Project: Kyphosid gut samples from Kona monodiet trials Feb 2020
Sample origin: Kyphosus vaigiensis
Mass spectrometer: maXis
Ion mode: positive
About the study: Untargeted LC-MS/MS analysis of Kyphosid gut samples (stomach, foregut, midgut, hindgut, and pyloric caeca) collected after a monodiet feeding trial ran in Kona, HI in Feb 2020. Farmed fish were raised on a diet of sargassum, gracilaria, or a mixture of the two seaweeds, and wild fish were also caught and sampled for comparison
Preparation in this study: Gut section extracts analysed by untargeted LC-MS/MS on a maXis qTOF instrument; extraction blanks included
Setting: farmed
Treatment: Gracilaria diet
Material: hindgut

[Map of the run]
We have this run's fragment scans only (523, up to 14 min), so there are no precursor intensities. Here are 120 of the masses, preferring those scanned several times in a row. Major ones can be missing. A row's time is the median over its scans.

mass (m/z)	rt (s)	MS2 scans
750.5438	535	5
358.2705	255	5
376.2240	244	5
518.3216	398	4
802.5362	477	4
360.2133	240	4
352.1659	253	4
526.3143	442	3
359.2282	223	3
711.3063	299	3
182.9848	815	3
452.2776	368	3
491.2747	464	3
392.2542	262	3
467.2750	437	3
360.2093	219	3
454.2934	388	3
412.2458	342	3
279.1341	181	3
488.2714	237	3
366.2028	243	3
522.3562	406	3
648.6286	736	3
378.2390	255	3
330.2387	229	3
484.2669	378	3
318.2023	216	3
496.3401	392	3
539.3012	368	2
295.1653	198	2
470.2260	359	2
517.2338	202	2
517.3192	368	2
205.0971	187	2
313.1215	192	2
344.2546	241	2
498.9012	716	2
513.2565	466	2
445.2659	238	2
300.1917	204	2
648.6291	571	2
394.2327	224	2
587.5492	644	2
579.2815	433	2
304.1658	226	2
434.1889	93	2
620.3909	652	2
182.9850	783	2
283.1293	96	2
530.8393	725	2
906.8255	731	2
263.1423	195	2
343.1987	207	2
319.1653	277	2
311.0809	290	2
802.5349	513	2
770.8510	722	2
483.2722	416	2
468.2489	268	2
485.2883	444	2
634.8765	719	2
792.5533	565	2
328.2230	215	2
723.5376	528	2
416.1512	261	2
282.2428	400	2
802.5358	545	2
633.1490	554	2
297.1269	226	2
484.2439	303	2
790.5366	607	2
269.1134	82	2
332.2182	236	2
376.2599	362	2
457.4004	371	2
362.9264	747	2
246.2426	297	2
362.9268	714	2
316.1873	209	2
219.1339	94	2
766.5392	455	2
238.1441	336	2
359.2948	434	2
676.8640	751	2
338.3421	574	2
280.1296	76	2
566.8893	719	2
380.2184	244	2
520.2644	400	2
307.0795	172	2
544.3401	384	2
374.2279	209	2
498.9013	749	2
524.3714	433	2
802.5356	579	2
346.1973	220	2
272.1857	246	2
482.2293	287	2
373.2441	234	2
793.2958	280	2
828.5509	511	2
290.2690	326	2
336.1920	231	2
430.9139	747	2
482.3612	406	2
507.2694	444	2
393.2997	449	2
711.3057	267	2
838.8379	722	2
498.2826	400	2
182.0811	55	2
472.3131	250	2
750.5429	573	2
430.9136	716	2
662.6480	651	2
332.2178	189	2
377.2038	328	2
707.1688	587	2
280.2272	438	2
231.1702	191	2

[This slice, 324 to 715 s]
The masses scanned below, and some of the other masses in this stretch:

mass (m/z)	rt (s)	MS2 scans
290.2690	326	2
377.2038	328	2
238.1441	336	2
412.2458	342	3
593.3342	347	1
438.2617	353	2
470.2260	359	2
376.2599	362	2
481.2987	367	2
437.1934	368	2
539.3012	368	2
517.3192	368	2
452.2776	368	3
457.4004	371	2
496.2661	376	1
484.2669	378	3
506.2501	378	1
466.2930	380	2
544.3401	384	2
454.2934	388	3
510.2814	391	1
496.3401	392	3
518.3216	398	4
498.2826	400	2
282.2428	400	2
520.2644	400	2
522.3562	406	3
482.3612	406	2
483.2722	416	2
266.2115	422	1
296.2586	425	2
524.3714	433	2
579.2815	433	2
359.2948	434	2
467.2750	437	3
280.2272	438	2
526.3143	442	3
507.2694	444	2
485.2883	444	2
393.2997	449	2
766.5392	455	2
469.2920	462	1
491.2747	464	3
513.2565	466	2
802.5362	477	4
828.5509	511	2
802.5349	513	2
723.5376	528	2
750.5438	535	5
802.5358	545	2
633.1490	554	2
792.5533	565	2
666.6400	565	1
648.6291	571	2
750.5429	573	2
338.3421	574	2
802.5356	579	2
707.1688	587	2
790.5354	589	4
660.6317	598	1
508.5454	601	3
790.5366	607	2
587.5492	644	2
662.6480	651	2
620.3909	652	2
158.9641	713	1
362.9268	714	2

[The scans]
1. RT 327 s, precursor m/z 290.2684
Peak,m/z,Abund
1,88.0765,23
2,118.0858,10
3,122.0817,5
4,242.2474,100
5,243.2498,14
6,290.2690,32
C16H36NO3+; most likely C16H35NO3 as [M+H]+. No structure assigned. Confidence 0.81. Likely class: Organonitrogen compounds.
Possible structures for C16H35NO3 [M+H]+ (probability):
  N,N-bis(2-hydroxyethyl)dodecan-1-amine oxide, CCCCCCCCCCCC[N+]([O-])(CCO)CCO, p=0.46
  not listed, p=0.54
Annotated peaks:
  88.0765 C4H10NO+
  118.0858 C5H12NO2+
  122.0817 C4H12NO3+
  242.2474 C15H32NO+ loss of CH4O2
  290.2690 C16H36NO3+ precursor

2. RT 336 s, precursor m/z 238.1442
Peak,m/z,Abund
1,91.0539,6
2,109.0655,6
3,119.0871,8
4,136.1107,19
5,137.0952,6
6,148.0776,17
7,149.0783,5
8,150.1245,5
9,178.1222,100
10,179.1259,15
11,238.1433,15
C13H20NO3+; most likely C13H19NO3 as [M+H]+. No structure assigned. This scan alone may not settle the call. Confidence 0.83.
Annotated peaks:
  91.0539 C7H7+
  109.0655 C7H9O+
  137.0952 C9H13O+
  178.1222 C11H16NO+ loss of C2H4O2
  238.1433 C13H20NO3+ precursor

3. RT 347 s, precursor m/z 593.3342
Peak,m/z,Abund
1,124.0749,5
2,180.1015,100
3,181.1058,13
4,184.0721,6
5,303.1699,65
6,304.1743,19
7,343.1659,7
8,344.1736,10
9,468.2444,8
Tentatively Urobilinogen, CCC1=C(C)C(Cc2[nH]c(Cc3[nH]c(CC4NC(=O)C(C)=C4CC)c(C)c3CCC(=O)O)c(CCC(=O)O)c2C)NC1=O (C33H44N4O6, [M+H]+). Confidence 0.65. Likely class: Tetrapyrroles and derivatives.
Possible structures for C33H44N4O6 [M+H]+ (probability):
  Urobilinogen, CCC1=C(C)C(Cc2[nH]c(Cc3[nH]c(CC4NC(=O)C(C)=C4CC)c(C)c3CCC(=O)O)c(CCC(=O)O)c2C)NC1=O, p=0.65
  CCC1=C(C)C(Cc2[nH]c(Cc3[nH]c(CC4NC(=O)C(CC)=C4C)c(C)c3CCC(=O)O)c(CCC(=O)O)c2C)NC1=O, p=0.06
  not listed, p=0.29
Annotated peaks:
  124.0749 C7H10NO+
  180.1015 C10H14NO2+
  303.1699 C17H23N2O3+
  343.1659 C19H23N2O4+
  344.1736 C19H24N2O4+•

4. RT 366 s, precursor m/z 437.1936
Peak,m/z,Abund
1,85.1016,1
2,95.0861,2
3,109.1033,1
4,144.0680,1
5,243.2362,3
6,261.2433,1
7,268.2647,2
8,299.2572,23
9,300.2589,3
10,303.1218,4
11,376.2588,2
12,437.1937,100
Best ion formula, uncertain: C24H30NaO6+.

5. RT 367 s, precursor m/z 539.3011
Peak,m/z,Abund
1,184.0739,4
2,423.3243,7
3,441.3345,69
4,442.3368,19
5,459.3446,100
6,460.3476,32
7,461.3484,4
C27H48NaO7S+; most likely C27H48O7S as [M+Na]+. No structure assigned. Confidence 0.87. Likely class: Steroids and steroid derivatives.
Annotated peaks:
  441.3345 C27H46NaO3+ loss of H2O4S
  459.3446 C27H48NaO4+ loss of SO3

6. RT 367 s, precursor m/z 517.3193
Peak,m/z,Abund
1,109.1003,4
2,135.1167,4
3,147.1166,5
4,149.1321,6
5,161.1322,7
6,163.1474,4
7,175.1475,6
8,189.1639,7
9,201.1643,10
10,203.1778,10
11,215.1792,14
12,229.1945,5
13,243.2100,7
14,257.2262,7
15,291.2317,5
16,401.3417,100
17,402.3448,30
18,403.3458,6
Appears at about the same time as scan 5, and together they fit one molecule, C27H48O7S, as [M+Na]+ there and [M+H]+ here. The ion is then C27H49O7S+.

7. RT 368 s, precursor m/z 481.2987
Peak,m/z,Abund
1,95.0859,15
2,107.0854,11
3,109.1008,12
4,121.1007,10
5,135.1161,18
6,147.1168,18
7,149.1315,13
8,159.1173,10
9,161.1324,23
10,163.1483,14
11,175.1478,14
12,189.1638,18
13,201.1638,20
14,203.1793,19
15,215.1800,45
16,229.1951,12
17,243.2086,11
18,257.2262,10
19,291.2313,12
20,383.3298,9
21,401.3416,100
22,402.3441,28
C27H45O5S+; most likely C27H48O7S as [M+H-2H2O]+. No structure assigned. Confidence 0.82.
Annotated peaks:
  95.0859 C7H11+
  107.0854 C8H11+
  109.1008 C8H13+
  121.1007 C9H13+
  135.1161 C10H15+
  147.1168 C11H15+
  149.1315 C11H17+
  159.1173 C12H15+
  161.1324 C12H17+
  163.1483 C12H19+
  175.1478 C13H19+
  189.1638 C14H21+
  201.1638 C15H21+
  203.1793 C15H23+
  215.1800 C16H23+
  229.1951 C17H25+
  257.2262 C19H29+
  291.2313 C19H31O2+
  383.3298 C27H43O+ loss of H2O4S
  401.3416 C27H45O2+ loss of SO3

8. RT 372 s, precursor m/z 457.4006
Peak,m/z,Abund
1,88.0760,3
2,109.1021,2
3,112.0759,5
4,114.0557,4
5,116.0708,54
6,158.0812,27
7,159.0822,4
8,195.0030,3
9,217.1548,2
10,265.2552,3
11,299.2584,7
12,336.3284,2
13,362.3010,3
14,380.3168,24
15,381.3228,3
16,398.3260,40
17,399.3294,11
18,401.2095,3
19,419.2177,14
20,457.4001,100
Neutral losses: C3H9N to 398.3260. Fragments with one fitting formula: 158.0812 C7H12NO3+, 116.0708 C5H10NO2+, 112.0759 C6H10NO+, 88.0760 C4H10NO+. Candidate ion formulas, none certain: C26H53N2O4+ 0.48. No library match.

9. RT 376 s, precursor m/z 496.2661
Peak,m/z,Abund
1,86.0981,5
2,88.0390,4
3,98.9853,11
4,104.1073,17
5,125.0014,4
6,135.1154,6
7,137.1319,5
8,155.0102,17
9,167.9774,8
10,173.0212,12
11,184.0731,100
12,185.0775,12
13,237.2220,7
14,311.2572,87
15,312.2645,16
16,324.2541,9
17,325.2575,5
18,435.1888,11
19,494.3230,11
Tentatively the lipid LPS 16:1 (C22H42NO9P, [M+H]+). Confidence 0.54.
Annotated peaks:
  88.0390 C3H6NO2+
  104.1073 C5H14NO+
  137.1319 C10H17+
  155.0102 C3H8O5P+
  173.0212 C3H10O6P+
  184.0731 C5H15NO4P+
  237.2220 C16H29O+
  311.2572 C19H35O3+
  324.2541 C19H34NO3+

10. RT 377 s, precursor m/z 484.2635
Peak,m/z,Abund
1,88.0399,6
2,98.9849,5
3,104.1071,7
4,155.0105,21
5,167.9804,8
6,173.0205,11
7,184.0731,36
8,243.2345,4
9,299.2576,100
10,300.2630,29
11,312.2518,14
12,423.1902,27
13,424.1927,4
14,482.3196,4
Fragments with one fitting formula: 104.1071 C5H14NO+, 88.0399 C3H6NO2+. No formula scored well. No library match.

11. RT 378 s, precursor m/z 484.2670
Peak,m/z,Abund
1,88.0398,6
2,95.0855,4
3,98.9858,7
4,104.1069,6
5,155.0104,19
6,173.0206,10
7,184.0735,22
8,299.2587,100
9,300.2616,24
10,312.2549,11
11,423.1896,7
Tentatively the lipid LPS 15:0 (C21H42NO9P, [M+H]+). Confidence 0.60.
Annotated peaks:
  88.0398 C3H6NO2+
  95.0855 C7H11+
  104.1069 C5H14NO+
  155.0104 C3H8O5P+
  173.0206 C3H10O6P+
  184.0735 C5H15NO4P+
  299.2587 C18H35O3+

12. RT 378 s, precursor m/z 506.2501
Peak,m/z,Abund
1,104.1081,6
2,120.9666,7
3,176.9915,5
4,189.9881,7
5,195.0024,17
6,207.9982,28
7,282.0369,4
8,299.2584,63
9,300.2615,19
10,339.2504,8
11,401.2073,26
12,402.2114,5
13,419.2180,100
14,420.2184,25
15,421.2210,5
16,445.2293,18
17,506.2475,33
Appears at about the same time as scan 11, and together they fit one molecule, C21H42NO9P, as [M+H]+ there and [M+Na]+ here. Tentatively the lipid LPS 15:0 (C21H42NO9P, [M+Na]+). Confidence 0.54.
Annotated peaks:
  176.9915 C3H7NaO5P+
  189.9881 C3H6NNaO5P+
  195.0024 C3H9NaO6P+
  207.9982 C3H8NNaO6P+
  282.0369 C8H13NO8P+
  299.2584 C18H35O3+
  339.2504 C18H36NaO4+
  506.2475 C21H42NNaO9P+ precursor

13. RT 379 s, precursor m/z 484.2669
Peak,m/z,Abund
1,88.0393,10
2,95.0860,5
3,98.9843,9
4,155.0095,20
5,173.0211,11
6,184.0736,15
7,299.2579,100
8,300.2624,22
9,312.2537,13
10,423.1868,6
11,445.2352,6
Tentatively the lipid LPS 15:0 (C21H42NO9P, [M+H]+). Confidence 0.60.
Annotated peaks:
  88.0393 C3H6NO2+
  95.0860 C7H11+
  98.9843 H4O4P+
  155.0095 C3H8O5P+
  173.0211 C3H10O6P+
  184.0736 C5H15NO4P+
  299.2579 C18H35O3+
  312.2537 C18H34NO3+

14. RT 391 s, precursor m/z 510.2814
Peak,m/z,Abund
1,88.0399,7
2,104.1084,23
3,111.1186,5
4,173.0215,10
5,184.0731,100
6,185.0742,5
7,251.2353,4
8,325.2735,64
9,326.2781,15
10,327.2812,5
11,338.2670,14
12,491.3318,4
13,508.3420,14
Probably LPS 17:1, C23H44NO9P, as [M+H]+. Confidence 0.71.
Annotated peaks:
  88.0399 C3H6NO2+
  173.0215 C3H10O6P+
  184.0731 C5H15NO4P+
  325.2735 C20H37O3+

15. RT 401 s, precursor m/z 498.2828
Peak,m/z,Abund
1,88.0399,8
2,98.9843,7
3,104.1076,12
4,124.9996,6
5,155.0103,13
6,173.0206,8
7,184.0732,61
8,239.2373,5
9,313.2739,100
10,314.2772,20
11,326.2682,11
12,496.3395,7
Tentatively the lipid LPS 16:0 (C22H44NO9P, [M+H]+). Confidence 0.68.
Annotated peaks:
  88.0399 C3H6NO2+
  98.9843 H4O4P+
  104.1076 C5H14NO+
  124.9996 C2H6O4P+
  155.0103 C3H8O5P+
  173.0206 C3H10O6P+
  184.0732 C5H15NO4P+
  239.2373 C16H31O+
  313.2739 C19H37O3+
  326.2682 C19H36NO3+

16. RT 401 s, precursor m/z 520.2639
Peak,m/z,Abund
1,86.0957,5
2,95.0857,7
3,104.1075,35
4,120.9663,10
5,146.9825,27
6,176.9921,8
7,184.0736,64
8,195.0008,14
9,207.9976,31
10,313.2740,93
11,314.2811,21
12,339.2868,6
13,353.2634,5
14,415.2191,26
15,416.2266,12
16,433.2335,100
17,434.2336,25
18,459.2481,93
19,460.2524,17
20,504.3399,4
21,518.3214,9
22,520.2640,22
Comes out with scan 15, and the two masses fit one molecule, C22H44NO9P, as [M+H]+ there and [M+Na]+ here. Tentatively the lipid LPS 16:0 (C22H44NO9P, [M+Na]+). Confidence 0.53.
Annotated peaks:
  86.0957 C5H12N+
  95.0857 C7H11+
  104.1075 C5H14NO+
  146.9825 C2H5NaO4P+
  176.9921 C3H7NaO5P+
  207.9976 C3H8NNaO6P+
  313.2740 C19H37O3+
  314.2811 C20H37NNa+
  339.2868 C19H40NaO3+
  459.2481 C21H41NaO7P+ loss of CH3NO2
  520.2640 C22H44NNaO9P+ precursor

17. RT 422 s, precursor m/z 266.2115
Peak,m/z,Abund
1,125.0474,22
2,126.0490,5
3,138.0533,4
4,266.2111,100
Best ion formula, uncertain: C16H28NO2+. Confidence 0.51.
Possible structures for C16H27NO2 [M+H]+ (probability):
  4-hydroxy-6-undecyl-1H-pyridin-2-one, CCCCCCCCCCCc1cc(O)cc(=O)[nH]1, p=0.12
  not listed, p=0.88
Annotated peaks:
  125.0474 C6H7NO2+•
  266.2111 C16H28NO2+ precursor

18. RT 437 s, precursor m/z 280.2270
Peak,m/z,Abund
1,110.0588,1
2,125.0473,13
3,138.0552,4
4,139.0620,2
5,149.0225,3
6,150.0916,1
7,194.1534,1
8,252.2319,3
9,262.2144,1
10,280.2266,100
C17H30NO2+; most likely C17H29NO2 as [M+H]+. No structure assigned. Confidence 0.88.
Possible structures for C17H29NO2 [M+H]+ (probability):
  6-dodecyl-4-hydroxy-1H-pyridin-2-one, CCCCCCCCCCCCc1cc(O)cc(=O)[nH]1, p=0.16
  CCCCCCCCCCCCc1[nH]ccc(=O)c1O (in silico), p=0.05
  CCCCCCCCCCCCc1cc(=O)c(O)c[nH]1 (in silico), p=0.03
  not listed, p=0.76
Annotated peaks:
  125.0473 C6H7NO2+•
  138.0552 C7H8NO2+
  139.0620 C7H9NO2+•
  150.0916 C9H12NO+
  194.1534 C12H20NO+ loss of C5H10O
  252.2319 C16H30NO+ loss of CO
  280.2266 C17H30NO2+ precursor

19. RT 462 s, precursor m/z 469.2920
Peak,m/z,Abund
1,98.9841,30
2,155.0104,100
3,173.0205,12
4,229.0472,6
Tentatively the lipid LPG O-16:1 (C22H45O8P, [M+H]+). Confidence 0.69.
Annotated peaks:
  98.9841 H4O4P+
  155.0104 C3H8O5P+
  173.0205 C3H10O6P+
  229.0472 C6H14O7P+

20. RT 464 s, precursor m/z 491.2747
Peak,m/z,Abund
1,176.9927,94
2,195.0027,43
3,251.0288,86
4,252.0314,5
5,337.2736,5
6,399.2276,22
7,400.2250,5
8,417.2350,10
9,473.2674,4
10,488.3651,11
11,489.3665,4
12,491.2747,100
Comes out with scan 19, and the two masses fit one molecule, C22H45O8P, as [M+H]+ there and [M+Na]+ here. Tentatively the lipid LPG O-16:1 (C22H45O8P, [M+Na]+). Confidence 0.70.
Annotated peaks:
  176.9927 C3H7NaO5P+
  195.0027 C3H9NaO6P+
  251.0288 C6H13NaO7P+
  337.2736 C21H37O3+
  399.2276 C19H37NaO5P+ loss of C3H8O3
  491.2747 C22H45NaO8P+ precursor

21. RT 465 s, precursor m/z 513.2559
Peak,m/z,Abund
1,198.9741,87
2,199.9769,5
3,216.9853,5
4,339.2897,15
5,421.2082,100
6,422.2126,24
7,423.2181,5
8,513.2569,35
Elutes with scan 19, and the two masses fit one molecule, C22H45O8P, as [M+H]+ there and [M+2Na-H]+ here. Without that clue: Candidate ion formulas, none certain: C24H41N4O4S2+ 0.11. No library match.

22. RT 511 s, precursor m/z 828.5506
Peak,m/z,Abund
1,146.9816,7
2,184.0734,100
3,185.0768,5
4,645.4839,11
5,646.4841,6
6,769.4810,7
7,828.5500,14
Best ion formula, uncertain: C46H80NNaO8P+. Confidence 0.89. Likely class: Glycerophospholipids.
Annotated peaks:
  146.9816 C2H5NaO4P+
  769.4810 C43H71NaO8P+ loss of C3H9N
  828.5500 C46H80NNaO8P+ precursor

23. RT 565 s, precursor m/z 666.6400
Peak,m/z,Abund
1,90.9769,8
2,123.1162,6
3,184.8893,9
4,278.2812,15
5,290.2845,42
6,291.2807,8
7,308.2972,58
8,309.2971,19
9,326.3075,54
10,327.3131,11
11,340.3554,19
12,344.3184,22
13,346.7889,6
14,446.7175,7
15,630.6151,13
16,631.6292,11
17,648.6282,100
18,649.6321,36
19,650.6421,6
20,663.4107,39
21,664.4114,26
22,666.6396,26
Probably Cer 42:1;O3, C42H83NO4, as [M+H]+.

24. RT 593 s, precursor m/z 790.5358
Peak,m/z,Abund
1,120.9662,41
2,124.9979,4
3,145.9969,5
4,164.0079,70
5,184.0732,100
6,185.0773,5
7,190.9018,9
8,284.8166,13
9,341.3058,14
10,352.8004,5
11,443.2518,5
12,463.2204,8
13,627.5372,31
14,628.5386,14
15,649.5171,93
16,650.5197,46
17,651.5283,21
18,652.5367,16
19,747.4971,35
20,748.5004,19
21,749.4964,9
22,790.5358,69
Best ion formula, uncertain: C45H77NO8P+. Confidence 0.71. Likely class: Glycerophospholipids.
Annotated peaks:
  184.0732 C5H15NO4P+
  341.3058 C21H41O3+
  747.4971 C43H72O8P+ loss of C2H5N
  748.5004 C43H73O8P+•
  790.5358 C45H77NO8P+ precursor

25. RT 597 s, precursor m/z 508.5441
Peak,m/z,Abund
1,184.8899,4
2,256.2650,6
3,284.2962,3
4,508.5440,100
Best ion formula, uncertain: C34H70NO+. This scan alone may not settle the call.

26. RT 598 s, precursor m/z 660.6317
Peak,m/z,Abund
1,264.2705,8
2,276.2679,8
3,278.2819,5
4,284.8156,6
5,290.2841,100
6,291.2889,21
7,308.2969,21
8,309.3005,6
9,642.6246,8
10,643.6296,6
Probably Cer 43:3;O2, C43H81NO3, as [M+H]+. Confidence 0.71.
Annotated peaks:
  276.2679 C19H34N+
  290.2841 C20H36N+

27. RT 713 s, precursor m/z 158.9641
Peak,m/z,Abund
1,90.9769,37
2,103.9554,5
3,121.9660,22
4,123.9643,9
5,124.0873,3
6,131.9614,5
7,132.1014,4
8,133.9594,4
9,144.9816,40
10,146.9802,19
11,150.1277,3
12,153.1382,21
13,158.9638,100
Likely salt cluster ion. Confidence 0.65.

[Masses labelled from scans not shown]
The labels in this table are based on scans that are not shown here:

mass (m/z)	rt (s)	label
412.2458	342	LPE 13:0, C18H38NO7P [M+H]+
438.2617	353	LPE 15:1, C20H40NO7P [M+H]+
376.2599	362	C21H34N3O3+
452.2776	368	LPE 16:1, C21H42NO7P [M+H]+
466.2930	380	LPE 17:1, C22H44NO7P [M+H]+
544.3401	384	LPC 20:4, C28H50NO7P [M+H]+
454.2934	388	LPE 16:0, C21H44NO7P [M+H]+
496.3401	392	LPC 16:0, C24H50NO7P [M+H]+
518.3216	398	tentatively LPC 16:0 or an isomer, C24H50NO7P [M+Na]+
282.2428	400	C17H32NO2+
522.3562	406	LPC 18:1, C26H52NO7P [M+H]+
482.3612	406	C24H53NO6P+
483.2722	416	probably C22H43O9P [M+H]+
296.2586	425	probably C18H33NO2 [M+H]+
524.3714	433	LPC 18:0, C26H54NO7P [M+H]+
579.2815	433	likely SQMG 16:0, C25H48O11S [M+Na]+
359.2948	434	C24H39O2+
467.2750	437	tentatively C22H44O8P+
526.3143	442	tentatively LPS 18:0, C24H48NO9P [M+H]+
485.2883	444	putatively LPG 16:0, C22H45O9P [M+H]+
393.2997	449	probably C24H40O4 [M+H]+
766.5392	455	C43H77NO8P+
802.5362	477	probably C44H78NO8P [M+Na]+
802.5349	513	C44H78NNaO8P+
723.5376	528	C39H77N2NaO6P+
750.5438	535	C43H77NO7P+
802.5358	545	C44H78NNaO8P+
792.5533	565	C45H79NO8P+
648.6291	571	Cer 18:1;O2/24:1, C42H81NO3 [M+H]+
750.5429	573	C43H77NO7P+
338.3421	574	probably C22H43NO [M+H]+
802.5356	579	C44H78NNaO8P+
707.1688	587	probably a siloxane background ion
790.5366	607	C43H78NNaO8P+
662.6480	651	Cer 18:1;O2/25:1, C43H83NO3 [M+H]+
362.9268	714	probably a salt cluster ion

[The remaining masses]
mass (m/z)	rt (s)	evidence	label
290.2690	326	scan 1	probably C16H35NO3 [M+H]+
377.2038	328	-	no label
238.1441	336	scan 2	probably C13H19NO3 [M+H]+
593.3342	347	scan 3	tentatively Urobilinogen, C33H44N4O6 [M+H]+
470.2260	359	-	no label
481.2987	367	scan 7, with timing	probably [M+H-2H2O]+ of the molecule that gives 517.3192 (C27H48O7S)
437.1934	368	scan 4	tentatively C24H30NaO6+
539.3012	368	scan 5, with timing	probably [M+Na]+ of the molecule that gives 517.3192 (C27H48O7S)
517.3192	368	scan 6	probably C27H48O7S [M+H]+
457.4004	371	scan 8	no label
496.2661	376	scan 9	tentatively LPS 16:1, C22H42NO9P [M+H]+
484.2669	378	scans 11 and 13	tentatively LPS 15:0, C21H42NO9P [M+H]+
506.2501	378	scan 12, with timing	probably [M+Na]+ of the molecule that gives 484.2669 (tentatively LPS 15:0)
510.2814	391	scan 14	likely LPS 17:1, C23H44NO9P [M+H]+
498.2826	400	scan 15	tentatively LPS 16:0, C22H44NO9P [M+H]+
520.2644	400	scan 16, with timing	probably [M+Na]+ of the molecule that gives 498.2826 (tentatively LPS 16:0)
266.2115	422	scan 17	tentatively C16H28NO2+
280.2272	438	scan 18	probably C17H29NO2 [M+H]+
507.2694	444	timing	probably [M+Na]+ of the molecule that gives 485.2883 (putatively LPG 16:0)
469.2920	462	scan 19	tentatively LPG O-16:1, C22H45O8P [M+H]+
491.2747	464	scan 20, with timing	probably [M+Na]+ of the molecule that gives 469.2920 (tentatively LPG O-16:1)
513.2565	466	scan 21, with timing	probably [M+2Na-H]+ of the molecule that gives 469.2920 (tentatively LPG O-16:1)
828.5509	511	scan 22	tentatively C46H80NNaO8P+
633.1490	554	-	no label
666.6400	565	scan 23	likely Cer 42:1;O3, C42H83NO4 [M+H]+
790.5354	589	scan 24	tentatively C45H77NO8P+
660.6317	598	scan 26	likely Cer 43:3;O2, C43H81NO3 [M+H]+
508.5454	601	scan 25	tentatively C34H70NO+
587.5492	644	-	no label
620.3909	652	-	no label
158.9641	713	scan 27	probably a salt cluster ion

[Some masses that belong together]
- At 368 s, 3 masses probably come from one molecule, C27H48O7S: 517.3192 [M+H]+, 539.3012 [M+Na]+ and 481.2987 [M+H-2H2O]+.
- At 378 s, 2 masses probably come from one molecule, tentatively LPS 15:0 (C21H42NO9P): 484.2669 [M+H]+ and 506.2501 [M+Na]+.
- At 400 s, 2 masses probably come from one molecule, tentatively LPS 16:0 (C22H44NO9P): 498.2826 [M+H]+ and 520.2644 [M+Na]+.
- At 444 s, 2 masses probably come from one molecule, putatively LPG 16:0 (C22H45O9P): 485.2883 [M+H]+ and 507.2694 [M+Na]+.
- At 462 s, 3 masses probably come from one molecule, tentatively LPG O-16:1 (C22H45O8P): 469.2920 [M+H]+, 491.2747 [M+Na]+ and 513.2565 [M+2Na-H]+.